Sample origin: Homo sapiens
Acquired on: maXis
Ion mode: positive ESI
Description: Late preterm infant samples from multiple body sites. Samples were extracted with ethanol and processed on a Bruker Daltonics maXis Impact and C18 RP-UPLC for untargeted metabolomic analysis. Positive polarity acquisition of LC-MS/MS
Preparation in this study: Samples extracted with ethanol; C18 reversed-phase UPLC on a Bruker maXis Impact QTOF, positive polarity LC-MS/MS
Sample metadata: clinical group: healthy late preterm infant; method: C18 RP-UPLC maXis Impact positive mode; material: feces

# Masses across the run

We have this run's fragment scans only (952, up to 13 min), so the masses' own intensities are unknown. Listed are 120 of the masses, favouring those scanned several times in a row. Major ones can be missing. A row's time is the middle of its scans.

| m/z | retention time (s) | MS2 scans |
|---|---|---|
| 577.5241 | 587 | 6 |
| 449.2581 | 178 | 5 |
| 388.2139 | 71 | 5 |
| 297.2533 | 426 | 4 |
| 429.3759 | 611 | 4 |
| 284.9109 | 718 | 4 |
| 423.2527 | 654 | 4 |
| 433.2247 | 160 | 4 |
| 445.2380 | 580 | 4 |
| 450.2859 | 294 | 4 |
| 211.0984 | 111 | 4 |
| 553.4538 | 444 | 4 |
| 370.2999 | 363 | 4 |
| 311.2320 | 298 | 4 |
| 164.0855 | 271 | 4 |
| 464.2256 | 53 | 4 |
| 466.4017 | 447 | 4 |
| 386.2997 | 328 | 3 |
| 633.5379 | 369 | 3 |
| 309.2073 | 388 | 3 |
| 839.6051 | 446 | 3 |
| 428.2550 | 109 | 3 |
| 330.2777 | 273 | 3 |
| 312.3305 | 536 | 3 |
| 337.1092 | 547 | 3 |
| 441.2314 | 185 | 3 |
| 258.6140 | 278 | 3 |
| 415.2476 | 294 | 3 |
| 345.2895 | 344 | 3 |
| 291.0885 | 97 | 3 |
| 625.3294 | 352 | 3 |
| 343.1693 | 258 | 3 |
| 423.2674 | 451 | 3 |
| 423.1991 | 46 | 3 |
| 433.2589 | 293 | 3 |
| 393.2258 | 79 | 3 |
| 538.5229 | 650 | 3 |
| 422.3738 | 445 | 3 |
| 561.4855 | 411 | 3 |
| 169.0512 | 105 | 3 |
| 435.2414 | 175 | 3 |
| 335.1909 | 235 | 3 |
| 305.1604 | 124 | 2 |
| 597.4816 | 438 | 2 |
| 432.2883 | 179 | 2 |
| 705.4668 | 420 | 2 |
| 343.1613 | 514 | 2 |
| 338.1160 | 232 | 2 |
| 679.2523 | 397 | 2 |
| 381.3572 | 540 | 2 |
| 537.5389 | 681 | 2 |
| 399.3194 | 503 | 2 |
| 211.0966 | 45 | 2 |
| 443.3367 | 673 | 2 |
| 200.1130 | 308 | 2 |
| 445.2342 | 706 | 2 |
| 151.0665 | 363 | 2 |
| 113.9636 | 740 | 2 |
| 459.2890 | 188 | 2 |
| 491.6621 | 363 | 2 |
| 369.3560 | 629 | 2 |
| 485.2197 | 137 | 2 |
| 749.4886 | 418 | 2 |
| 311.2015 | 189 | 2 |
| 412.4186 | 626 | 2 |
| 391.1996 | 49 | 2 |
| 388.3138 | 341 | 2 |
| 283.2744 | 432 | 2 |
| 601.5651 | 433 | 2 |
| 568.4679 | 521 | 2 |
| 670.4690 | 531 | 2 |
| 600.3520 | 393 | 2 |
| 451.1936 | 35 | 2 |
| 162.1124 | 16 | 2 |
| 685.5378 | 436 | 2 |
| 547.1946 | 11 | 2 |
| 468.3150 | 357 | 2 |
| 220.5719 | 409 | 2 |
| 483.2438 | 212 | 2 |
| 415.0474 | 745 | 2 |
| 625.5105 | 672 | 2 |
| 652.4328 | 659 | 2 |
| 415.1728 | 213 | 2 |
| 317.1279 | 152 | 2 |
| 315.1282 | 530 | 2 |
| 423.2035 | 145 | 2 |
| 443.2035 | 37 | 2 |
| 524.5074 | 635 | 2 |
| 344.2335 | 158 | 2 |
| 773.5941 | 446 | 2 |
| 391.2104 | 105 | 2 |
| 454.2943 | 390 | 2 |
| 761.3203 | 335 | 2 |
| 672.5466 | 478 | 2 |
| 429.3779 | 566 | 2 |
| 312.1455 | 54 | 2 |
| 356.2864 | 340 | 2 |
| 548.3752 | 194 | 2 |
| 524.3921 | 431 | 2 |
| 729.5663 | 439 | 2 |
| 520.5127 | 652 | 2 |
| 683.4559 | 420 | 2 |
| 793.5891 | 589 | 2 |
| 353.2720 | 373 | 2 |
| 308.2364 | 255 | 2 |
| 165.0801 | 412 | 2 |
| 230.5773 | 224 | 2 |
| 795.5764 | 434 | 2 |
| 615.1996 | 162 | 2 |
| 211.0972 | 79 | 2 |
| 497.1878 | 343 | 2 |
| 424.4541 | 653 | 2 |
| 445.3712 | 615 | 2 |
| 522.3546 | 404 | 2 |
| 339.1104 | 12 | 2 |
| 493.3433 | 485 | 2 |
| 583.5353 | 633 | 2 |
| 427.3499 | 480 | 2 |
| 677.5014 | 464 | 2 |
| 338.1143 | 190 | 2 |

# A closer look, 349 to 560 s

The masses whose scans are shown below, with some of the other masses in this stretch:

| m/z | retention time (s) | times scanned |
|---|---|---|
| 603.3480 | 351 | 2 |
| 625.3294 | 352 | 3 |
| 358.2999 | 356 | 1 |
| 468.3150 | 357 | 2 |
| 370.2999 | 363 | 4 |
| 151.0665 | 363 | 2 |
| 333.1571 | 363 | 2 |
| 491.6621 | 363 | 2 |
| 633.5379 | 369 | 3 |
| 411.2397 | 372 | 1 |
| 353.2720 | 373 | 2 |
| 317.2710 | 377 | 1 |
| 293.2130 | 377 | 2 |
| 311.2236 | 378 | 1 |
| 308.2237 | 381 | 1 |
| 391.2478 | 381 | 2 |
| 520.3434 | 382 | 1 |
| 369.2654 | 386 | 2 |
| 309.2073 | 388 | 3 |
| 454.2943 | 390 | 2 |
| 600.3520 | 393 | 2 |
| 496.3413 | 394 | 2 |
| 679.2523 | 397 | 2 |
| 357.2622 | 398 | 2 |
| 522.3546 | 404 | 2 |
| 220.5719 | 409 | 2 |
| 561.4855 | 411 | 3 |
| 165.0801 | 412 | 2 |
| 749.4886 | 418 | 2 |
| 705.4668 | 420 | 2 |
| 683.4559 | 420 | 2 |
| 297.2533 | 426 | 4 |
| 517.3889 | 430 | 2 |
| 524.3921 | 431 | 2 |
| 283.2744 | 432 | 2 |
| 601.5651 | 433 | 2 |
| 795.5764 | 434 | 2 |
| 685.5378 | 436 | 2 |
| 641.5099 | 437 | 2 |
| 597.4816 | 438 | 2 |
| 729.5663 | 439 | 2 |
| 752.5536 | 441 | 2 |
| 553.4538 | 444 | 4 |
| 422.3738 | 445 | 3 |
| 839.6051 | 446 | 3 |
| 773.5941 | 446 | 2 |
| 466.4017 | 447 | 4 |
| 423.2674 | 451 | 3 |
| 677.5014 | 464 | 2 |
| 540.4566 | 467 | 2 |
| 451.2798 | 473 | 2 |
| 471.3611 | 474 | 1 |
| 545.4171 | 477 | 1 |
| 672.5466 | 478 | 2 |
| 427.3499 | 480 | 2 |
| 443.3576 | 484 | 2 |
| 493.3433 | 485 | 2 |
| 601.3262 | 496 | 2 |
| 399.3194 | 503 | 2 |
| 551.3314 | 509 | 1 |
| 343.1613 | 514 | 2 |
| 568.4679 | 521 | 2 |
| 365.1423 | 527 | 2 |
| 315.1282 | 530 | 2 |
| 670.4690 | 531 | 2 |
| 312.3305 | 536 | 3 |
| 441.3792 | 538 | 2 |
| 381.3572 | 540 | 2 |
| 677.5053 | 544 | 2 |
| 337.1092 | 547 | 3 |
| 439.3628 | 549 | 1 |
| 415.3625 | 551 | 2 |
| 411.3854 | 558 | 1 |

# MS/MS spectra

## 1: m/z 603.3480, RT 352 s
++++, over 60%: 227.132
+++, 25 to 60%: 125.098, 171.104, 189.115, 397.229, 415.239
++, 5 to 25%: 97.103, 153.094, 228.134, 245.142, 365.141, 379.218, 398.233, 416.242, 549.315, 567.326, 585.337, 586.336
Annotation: Ion formula probably C30H51O12+.
Fragment ions: 549.315 = C30H45O9+ loss of 3 H2O | 415.239 = C21H35O8+ loss of C9H16O4 | 245.142 = C12H21O5+ | 227.132 = C12H19O4+ | 189.115 = C9H17O4+ | 171.104 = C9H15O3+ | 125.098 = C8H13O+ | 97.103 = C7H13+

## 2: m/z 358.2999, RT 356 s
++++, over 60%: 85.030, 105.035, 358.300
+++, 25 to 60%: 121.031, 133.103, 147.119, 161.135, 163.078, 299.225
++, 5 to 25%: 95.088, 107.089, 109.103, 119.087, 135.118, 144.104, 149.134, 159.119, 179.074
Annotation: Ion formula probably C20H40NO4+. This scan alone may not settle the call. (p = 0.90).
Fragment ions: 358.300 = precursor | 299.225 = C17H31O4+ loss of C3H9N | 159.119 = C12H15+ | 149.134 = C11H17+ | 147.119 = C11H15+ | 144.104 = C7H14NO2+ | 135.118 = C10H15+ | 133.103 = C10H13+ | 121.031 = C7H5O2+ | 119.087 = C9H11+ | 109.103 = C8H13+ | 105.035 = C7H5O+ | 85.030 = C4H5O2+

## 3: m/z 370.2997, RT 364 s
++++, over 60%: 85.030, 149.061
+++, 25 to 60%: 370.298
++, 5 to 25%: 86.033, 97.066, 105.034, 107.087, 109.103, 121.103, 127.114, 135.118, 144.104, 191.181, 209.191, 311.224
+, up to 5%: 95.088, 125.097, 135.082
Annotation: Tentatively the lipid CAR 14:1 (C21H40NO4, [M]+). (p = 0.66).
Fragment ions: 370.298 = precursor | 311.224 = C18H31O4+ loss of C3H9N | 209.191 = C14H25O+ loss of C7H15NO3 | 191.181 = C14H23+ loss of C7H17NO4 | 149.061 = C9H9O2+ | 144.104 = C7H14NO2+ | 135.118 = C10H15+ | 135.082 = C9H11O+ | 127.114 = C8H15O+ | 125.097 = C8H13O+ | 121.103 = C9H13+ | 109.103 = C8H13+ | 107.087 = C8H11+ | 105.034 = C7H5O+ | 97.066 = C6H9O+ | 95.088 = C7H11+ | 85.030 = C4H5O2+

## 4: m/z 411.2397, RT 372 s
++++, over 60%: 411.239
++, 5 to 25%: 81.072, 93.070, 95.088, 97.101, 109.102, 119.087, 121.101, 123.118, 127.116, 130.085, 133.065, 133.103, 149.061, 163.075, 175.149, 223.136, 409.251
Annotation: Ion formula probably C20H36NaO7+.
Fragment ions: 411.239 = precursor | 223.136 = C13H19O3+ | 175.149 = C13H19+ | 149.061 = C9H9O2+ | 133.103 = C10H13+ | 123.118 = C9H15+ | 121.101 = C9H13+ | 119.087 = C9H11+ | 109.102 = C8H13+ | 97.101 = C7H13+ | 93.070 = C7H9+ | 81.072 = C6H9+

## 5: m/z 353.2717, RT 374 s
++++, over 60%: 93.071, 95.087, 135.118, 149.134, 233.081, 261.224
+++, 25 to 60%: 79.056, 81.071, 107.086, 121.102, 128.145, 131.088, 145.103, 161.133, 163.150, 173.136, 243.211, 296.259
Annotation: Ion formula probably C21H37O4+. This scan alone may not settle the call. (p = 0.75).
Fragment ions: 261.224 = C18H29O+ loss of C3H8O3 | 243.211 = C18H27+ | 163.150 = C12H19+ loss of C9H18O4 | 161.133 = C12H17+ loss of C9H20O4 | 149.134 = C11H17+ | 145.103 = C11H13+ | 135.118 = C10H15+ | 131.088 = C10H11+ | 121.102 = C9H13+ | 107.086 = C8H11+ | 95.087 = C7H11+ | 93.071 = C7H9+ | 81.071 = C6H9+ | 79.056 = C6H7+

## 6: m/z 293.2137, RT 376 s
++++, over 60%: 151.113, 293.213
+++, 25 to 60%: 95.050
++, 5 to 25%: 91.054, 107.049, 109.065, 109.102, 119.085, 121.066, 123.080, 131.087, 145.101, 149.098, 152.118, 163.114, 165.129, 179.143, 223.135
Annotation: Ion formula probably C18H29O3+. This scan alone may not settle the call. (p = 0.69).
Fragment ions: 293.213 = precursor | 223.135 = C13H19O3+ loss of C5H10 | 179.143 = C12H19O+ loss of C6H10O2 | 165.129 = C11H17O+ loss of C7H12O2 | 163.114 = C11H15O+ loss of C7H14O2 | 151.113 = C10H15O+ loss of C8H14O2 | 149.098 = C10H13O+ loss of C8H16O2 | 145.101 = C11H13+ loss of C7H16O3 | 131.087 = C10H11+ loss of C8H18O3 | 123.080 = C8H11O+ loss of C10H18O2 | 121.066 = C8H9O+ loss of C10H20O2 | 119.085 = C9H11+ loss of C9H18O3 | 109.102 = C8H13+ loss of C10H16O3 | 109.065 = C7H9O+ loss of C11H20O2 | 107.049 = C7H7O+ loss of C11H22O2 | 95.050 = C6H7O+ loss of C12H22O2 | 91.054 = C7H7+
Chance of each structure for C18H28O3 [M+H]+: FA 18:4+1O, CCC=CCC1C(=O)C=CC1CCCCCCCC(=O)O 0.04 | 8-[5-[(E)-hex-1-enyl]furan-2-yl]octanoic acid, CCCCC=Cc1ccc(CCCCCCCC(=O)O)o1 0.03 | other 0.93

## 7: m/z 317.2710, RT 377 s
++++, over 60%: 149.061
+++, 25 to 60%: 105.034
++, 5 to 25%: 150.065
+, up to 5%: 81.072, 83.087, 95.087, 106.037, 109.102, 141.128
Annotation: Ion formula probably C18H37O4+. This scan alone may not settle the call.

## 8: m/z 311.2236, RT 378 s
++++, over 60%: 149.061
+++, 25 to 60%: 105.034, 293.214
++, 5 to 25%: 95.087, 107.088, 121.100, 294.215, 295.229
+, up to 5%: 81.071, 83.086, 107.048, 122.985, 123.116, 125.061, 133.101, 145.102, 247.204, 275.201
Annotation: C18H31O4+; most likely C18H30O4 as [M+H]+. No structure assigned. (p = 0.88).
Fragment ions: 293.214 = C18H29O3+ loss of H2O | 275.201 = C18H27O2+ loss of 2 H2O | 247.204 = C17H27O+ loss of CH2O2 + H2O | 149.061 = C9H9O2+ | 123.116 = C9H15+ loss of C9H16O4 | 121.100 = C9H13+ loss of C9H18O4 | 107.088 = C8H11+ | 105.034 = C7H5O+ | 95.087 = C7H11+ | 83.086 = C6H11+ | 81.071 = C6H9+

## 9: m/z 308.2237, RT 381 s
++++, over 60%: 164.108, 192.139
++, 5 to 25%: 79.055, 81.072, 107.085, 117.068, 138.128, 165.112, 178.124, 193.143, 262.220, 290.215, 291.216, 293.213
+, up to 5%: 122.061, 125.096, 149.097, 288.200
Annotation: Ion formula probably C18H30NO3+. This scan alone may not settle the call. (p = 0.80).
Fragment ions: 290.215 = C18H28NO2+ loss of H2O | 262.220 = C17H28NO+ loss of CH2O2 | 192.139 = C12H18NO+ loss of C6H12O2 | 178.124 = C11H16NO+ loss of C7H14O2 | 164.108 = C10H14NO+ loss of C8H16O2 | 149.097 = C10H13O+ loss of C8H17NO2 | 138.128 = C9H16N+ loss of C9H14O3 | 125.096 = C8H13O+ loss of C10H17NO2 | 122.061 = C7H8NO+ loss of C11H22O2 | 107.085 = C8H11+ | 81.072 = C6H9+ | 79.055 = C6H7+

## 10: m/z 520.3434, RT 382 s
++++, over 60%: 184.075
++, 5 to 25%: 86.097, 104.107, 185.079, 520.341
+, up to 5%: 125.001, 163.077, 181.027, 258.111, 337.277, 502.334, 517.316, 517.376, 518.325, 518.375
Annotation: C26H51NO7P+; most likely C26H50NO7P as [M+H]+. No structure assigned. (p = 0.96).
Fragment ions: 520.341 = precursor | 125.001 = C2H6O4P+ | 104.107 = C5H14NO+ | 86.097 = C5H12N+

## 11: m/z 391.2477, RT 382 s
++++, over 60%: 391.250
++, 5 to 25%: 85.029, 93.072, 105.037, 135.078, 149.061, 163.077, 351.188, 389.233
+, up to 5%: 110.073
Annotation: Ion formula probably C23H35O5+. This scan alone may not settle the call.

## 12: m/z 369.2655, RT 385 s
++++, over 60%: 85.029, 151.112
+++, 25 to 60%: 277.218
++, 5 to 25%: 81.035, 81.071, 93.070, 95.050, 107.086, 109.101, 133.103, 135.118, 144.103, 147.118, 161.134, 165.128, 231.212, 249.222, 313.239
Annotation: Likely the lipid MG 18:3;O (C21H36O5, [M+H]+). (p = 0.70).
Fragment ions: 313.239 = C18H33O4+ loss of C3H4O | 277.218 = C18H29O2+ loss of C3H8O3 | 249.222 = C17H29O+ loss of C4H8O4 | 231.212 = C17H27+ loss of C4H10O5 | 165.128 = C11H17O+ | 161.134 = C12H17+ | 151.112 = C10H15O+ | 147.118 = C11H15+ | 135.118 = C10H15+ | 133.103 = C10H13+ | 109.101 = C8H13+ | 107.086 = C8H11+ | 95.050 = C6H7O+ | 93.070 = C7H9+ | 85.029 = C4H5O2+ | 81.071 = C6H9+ | 81.035 = C5H5O+

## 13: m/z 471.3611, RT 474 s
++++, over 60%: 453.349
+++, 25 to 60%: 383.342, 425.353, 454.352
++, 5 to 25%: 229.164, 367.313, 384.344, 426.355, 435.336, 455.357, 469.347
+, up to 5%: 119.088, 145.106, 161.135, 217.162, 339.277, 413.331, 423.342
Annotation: Ion formula probably C29H47N2O3+. This scan alone may not settle the call. (p = 0.81).
Fragment ions: 453.349 = C29H45N2O2+ loss of H2O | 435.336 = C29H43N2O+ loss of 2 H2O | 425.353 = C28H45N2O+ loss of CH2O2 | 423.342 = C28H43N2O+ loss of CH4O2 | 383.342 = C26H43N2+ loss of C3H4O3 | 367.313 = C25H39N2+ loss of C4H8O3 | 119.088 = C9H11+

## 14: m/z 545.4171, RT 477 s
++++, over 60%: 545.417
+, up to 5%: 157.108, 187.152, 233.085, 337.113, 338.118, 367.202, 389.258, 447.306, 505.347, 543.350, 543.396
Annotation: Ion formula probably C32H58NaO5+. Another ion of the same compound would help confirm this.

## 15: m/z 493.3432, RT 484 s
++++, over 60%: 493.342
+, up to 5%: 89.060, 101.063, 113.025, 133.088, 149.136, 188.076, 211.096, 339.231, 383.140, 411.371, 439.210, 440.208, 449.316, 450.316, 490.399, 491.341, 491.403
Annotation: Ion formula probably C29H46N2NaO3+. Another ion of the same compound would help confirm this.

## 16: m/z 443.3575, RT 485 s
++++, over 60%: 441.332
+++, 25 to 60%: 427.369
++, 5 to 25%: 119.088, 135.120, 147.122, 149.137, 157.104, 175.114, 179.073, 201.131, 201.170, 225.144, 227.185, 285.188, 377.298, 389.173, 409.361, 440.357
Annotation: Ion formula probably C29H47O3+. This scan alone may not settle the call.

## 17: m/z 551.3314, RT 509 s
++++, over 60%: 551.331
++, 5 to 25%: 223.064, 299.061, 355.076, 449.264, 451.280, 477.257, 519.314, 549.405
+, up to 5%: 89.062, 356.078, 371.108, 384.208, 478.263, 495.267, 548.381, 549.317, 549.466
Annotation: Ion formula probably C33H44FN2O4+. This scan alone may not settle the call.

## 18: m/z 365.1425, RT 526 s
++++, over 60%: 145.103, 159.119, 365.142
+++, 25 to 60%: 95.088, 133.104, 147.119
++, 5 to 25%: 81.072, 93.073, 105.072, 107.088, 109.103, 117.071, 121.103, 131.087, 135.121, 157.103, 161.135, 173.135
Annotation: Ion formula probably C22H21O5+. (p = 0.68).
Fragment ions: 365.142 = precursor | 159.119 = C12H15+ | 157.103 = C12H13+ | 147.119 = C11H15+ | 145.103 = C11H13+ | 131.087 = C10H11+ | 121.103 = C9H13+ | 117.071 = C9H9+ | 109.103 = C8H13+ | 105.072 = C8H9+ | 95.088 = C7H11+

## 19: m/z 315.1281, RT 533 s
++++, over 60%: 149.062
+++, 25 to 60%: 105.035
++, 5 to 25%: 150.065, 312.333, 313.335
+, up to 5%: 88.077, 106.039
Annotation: [M+H]+ of C18H18O5; probably Diethylene glycol dibenzoate, O=C(OCCOCCOC(=O)c1ccccc1)c1ccccc1 or a near isomer. (p = 0.88).
Fragment ions: 149.062 = C9H9O2+ loss of C9H10O3 | 105.035 = C7H5O+
Chance of each structure for C18H18O5 [M+H]+: Diethylene glycol dibenzoate, O=C(OCCOCCOC(=O)c1ccccc1)c1ccccc1 0.44 | other 0.56

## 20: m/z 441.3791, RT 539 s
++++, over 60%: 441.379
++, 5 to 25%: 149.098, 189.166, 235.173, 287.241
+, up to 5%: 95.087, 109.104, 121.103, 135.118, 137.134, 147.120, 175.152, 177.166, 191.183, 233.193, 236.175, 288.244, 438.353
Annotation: C30H49O2+; most likely C30H48O2 as [M+H]+. No structure assigned. (p = 0.84). Class: Prenol lipids. This scan alone may not settle the call.
Fragment ions: 441.379 = precursor | 287.241 = C20H31O+ loss of C10H18O | 235.173 = C15H23O2+ | 233.193 = C16H25O+ | 191.183 = C14H23+ | 189.166 = C14H21+ | 177.166 = C13H21+ | 149.098 = C10H13O+ | 137.134 = C10H17+ | 135.118 = C10H15+ | 121.103 = C9H13+ | 109.104 = C8H13+ | 95.087 = C7H11+
Chance of each structure for C30H48O2 [M+H]+: 11-oxo-alpha-amyrin, CC1CCC2(C)CCC3(C)C(=CC(=O)C4C5(C)CCC(O)C(C)(C)C5CCC43C)C2C1C 0.24 | 11-oxo-beta-amyrin, CC1(C)CCC2(C)CCC3(C)C(=CC(=O)C4C5(C)CCC(O)C(C)(C)C5CCC43C)C2C1 0.17 | other 0.59

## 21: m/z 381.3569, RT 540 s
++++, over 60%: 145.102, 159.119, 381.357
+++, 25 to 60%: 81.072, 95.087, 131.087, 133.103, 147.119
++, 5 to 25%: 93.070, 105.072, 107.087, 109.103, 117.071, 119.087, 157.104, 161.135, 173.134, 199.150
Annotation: C28H45+; most likely C28H48O2 as [M+H-2H2O]+. No structure assigned. (p = 0.72).
Fragment ions: 381.357 = precursor | 199.150 = C15H19+ loss of C13H26 | 173.134 = C13H17+ | 161.135 = C12H17+ | 159.119 = C12H15+ | 147.119 = C11H15+ | 145.102 = C11H13+ | 133.103 = C10H13+ | 131.087 = C10H11+ | 119.087 = C9H11+ | 117.071 = C9H9+ | 109.103 = C8H13+ | 107.087 = C8H11+ | 105.072 = C8H9+ | 95.087 = C7H11+ | 93.070 = C7H9+ | 81.072 = C6H9+

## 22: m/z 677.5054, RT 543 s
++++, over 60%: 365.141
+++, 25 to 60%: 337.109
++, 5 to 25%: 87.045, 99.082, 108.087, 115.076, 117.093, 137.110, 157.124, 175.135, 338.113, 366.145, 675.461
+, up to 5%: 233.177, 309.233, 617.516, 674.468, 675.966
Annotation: Ion formula probably C37H70N2NaO7+. This scan alone may not settle the call.

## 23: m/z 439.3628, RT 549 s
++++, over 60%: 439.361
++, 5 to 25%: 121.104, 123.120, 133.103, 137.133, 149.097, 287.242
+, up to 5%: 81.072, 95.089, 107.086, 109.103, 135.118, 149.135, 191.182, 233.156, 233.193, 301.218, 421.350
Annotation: Ion formula probably C30H47O2+. This scan alone may not settle the call. (p = 0.87).
Fragment ions: 439.361 = precursor | 421.350 = C30H45O+ loss of H2O | 301.218 = C20H29O2+ loss of C10H18 | 233.193 = C16H25O+ | 233.156 = C15H21O2+ | 191.182 = C14H23+ | 149.135 = C11H17+ | 149.097 = C10H13O+ | 137.133 = C10H17+ | 135.118 = C10H15+ | 133.103 = C10H13+ | 109.103 = C8H13+ | 107.086 = C8H11+

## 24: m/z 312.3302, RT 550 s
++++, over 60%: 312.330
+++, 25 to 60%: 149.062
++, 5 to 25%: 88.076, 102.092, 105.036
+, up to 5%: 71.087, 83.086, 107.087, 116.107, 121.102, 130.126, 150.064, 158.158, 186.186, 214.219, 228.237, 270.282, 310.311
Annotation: C20H42NO+; most likely C20H41NO as [M+H]+. No structure assigned.

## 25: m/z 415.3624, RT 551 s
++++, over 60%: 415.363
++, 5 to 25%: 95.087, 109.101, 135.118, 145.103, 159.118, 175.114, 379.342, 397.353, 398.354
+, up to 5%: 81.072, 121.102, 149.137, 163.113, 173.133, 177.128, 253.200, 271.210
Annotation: C28H47O2+; most likely C28H46O2 as [M+H]+. No structure assigned. This scan alone may not settle the call. (p = 0.76).
Fragment ions: 415.363 = precursor | 397.353 = C28H45O+ loss of H2O | 379.342 = C28H43+ loss of 2 H2O | 177.128 = C12H17O+ | 175.114 = C12H15O+ | 173.133 = C13H17+ | 163.113 = C11H15O+ | 159.118 = C12H15+ | 145.103 = C11H13+ | 135.118 = C10H15+ | 121.102 = C9H13+ | 109.101 = C8H13+ | 95.087 = C7H11+ | 81.072 = C6H9+
Chance of each structure for C28H46O2 [M+H]+: 7-Ketocampesterol, CC(C)C(C)CCC(C)C1CCC2C3C(=O)C=C4CC(O)CCC4(C)C3CCC12C 0.14 | CCC(CCCC1CCC2C3C(=O)C=C4CC(O)CCC4(C)C3CCC12C)C(C)C 0.08 | CC(CCCC(C)(C)C)C1CCC2C3C(=O)C=C4CC(O)CCC4(C)C3CCC12C 0.06 | other 0.72

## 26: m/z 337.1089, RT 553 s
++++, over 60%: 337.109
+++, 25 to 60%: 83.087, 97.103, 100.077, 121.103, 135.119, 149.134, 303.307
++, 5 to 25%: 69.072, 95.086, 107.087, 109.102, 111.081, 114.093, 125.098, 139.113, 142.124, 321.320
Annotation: Ion formula probably C18H18NaO5+. This scan alone may not settle the call.

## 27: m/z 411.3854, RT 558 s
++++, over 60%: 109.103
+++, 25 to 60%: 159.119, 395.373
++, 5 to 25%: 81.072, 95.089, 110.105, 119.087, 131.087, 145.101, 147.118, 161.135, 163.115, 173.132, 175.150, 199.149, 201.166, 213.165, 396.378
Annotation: C26H51O3+; most likely C26H50O3 as [M+H]+. No structure assigned. This scan alone may not settle the call. (p = 0.82).
Fragment ions: 201.166 = C15H21+ | 175.150 = C13H19+ | 173.132 = C13H17+ | 161.135 = C12H17+ | 159.119 = C12H15+ | 147.118 = C11H15+ | 145.101 = C11H13+ | 131.087 = C10H11+ | 119.087 = C9H11+ | 109.103 = C8H13+ | 81.072 = C6H9+

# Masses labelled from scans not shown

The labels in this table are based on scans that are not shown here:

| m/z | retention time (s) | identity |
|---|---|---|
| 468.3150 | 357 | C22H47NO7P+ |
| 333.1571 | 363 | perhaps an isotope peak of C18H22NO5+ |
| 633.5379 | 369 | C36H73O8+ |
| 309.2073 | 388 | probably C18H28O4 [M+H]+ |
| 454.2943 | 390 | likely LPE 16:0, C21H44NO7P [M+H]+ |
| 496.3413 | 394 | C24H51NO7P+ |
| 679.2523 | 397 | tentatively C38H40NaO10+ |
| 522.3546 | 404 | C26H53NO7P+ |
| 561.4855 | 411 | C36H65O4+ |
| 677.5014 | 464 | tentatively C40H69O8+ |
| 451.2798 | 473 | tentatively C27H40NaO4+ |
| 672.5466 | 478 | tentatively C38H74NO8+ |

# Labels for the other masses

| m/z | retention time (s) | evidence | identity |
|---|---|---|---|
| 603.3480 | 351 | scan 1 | tentatively C30H51O12+ |
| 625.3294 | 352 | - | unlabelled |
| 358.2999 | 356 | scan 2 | tentatively C20H40NO4+ |
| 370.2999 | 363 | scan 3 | tentatively CAR 14:1, C21H40NO4 [M]+ |
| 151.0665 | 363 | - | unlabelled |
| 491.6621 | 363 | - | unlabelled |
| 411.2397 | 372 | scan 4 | tentatively C20H36NaO7+ |
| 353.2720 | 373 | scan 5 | tentatively C21H37O4+ |
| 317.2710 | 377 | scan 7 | tentatively C18H37O4+ |
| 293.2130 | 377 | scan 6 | tentatively C18H29O3+ |
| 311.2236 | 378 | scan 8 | probably C18H30O4 [M+H]+ |
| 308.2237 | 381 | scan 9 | tentatively C18H30NO3+ |
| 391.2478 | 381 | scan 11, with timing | tentatively C23H35O5+, though it may just be [M+Na]+ of the molecule that gives 369.2654 (likely MG 18:3;O) |
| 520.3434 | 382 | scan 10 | probably C26H50NO7P [M+H]+ |
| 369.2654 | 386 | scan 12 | likely MG 18:3;O, C21H36O5 [M+H]+ |
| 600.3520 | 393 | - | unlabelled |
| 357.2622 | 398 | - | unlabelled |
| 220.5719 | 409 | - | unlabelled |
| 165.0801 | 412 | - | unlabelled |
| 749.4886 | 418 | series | probably an ethoxylated polymer, one of a series with steps of C2H4O |
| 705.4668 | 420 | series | probably an ethoxylated polymer, one of a series with steps of C2H4O |
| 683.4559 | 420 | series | probably an ethoxylated polymer, one of a series with steps of C2H4O |
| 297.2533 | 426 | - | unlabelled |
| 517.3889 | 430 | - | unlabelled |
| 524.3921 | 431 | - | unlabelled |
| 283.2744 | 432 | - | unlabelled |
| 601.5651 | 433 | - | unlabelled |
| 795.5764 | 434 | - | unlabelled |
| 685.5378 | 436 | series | probably an ethoxylated polymer, one of a series with steps of C2H4O |
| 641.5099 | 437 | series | probably an ethoxylated polymer, one of a series with steps of C2H4O |
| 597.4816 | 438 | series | probably an ethoxylated polymer, one of a series with steps of C2H4O |
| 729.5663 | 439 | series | probably an ethoxylated polymer, one of a series with steps of C2H4O |
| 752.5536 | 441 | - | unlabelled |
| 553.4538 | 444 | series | probably an ethoxylated polymer, one of a series with steps of C2H4O |
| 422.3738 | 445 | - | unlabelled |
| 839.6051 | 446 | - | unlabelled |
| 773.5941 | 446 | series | probably an ethoxylated polymer, one of a series with steps of C2H4O |
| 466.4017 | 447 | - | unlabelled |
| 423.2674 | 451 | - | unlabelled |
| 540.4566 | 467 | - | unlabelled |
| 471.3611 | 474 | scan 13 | tentatively C29H47N2O3+ |
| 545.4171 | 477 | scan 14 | tentatively C32H58NaO5+ |
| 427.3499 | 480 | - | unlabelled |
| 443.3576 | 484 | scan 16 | tentatively C29H47O3+ |
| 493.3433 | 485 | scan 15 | tentatively C29H46N2NaO3+ |
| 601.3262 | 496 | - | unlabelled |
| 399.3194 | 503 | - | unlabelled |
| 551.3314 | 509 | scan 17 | tentatively C33H44FN2O4+ |
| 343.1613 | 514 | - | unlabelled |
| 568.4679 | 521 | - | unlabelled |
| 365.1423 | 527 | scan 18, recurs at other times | tentatively C22H21O5+ (perhaps background, or a peak's tail) |
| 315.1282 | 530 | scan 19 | likely Diethylene glycol dibenzoate or an isomer, C18H18O5 [M+H]+, usually a lab contaminant |
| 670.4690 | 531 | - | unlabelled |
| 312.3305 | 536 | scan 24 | probably C20H41NO [M+H]+ |
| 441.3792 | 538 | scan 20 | probably C30H48O2 [M+H]+ |
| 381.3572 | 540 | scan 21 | probably C28H48O2 [M+H-2H2O]+ |
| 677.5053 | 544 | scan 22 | tentatively C37H70N2NaO7+ |
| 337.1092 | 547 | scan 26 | tentatively C18H18NaO5+ |
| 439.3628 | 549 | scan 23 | tentatively C30H47O2+ |
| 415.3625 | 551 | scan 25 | probably C28H46O2 [M+H]+ |
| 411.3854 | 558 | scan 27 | probably C26H50O3 [M+H]+ |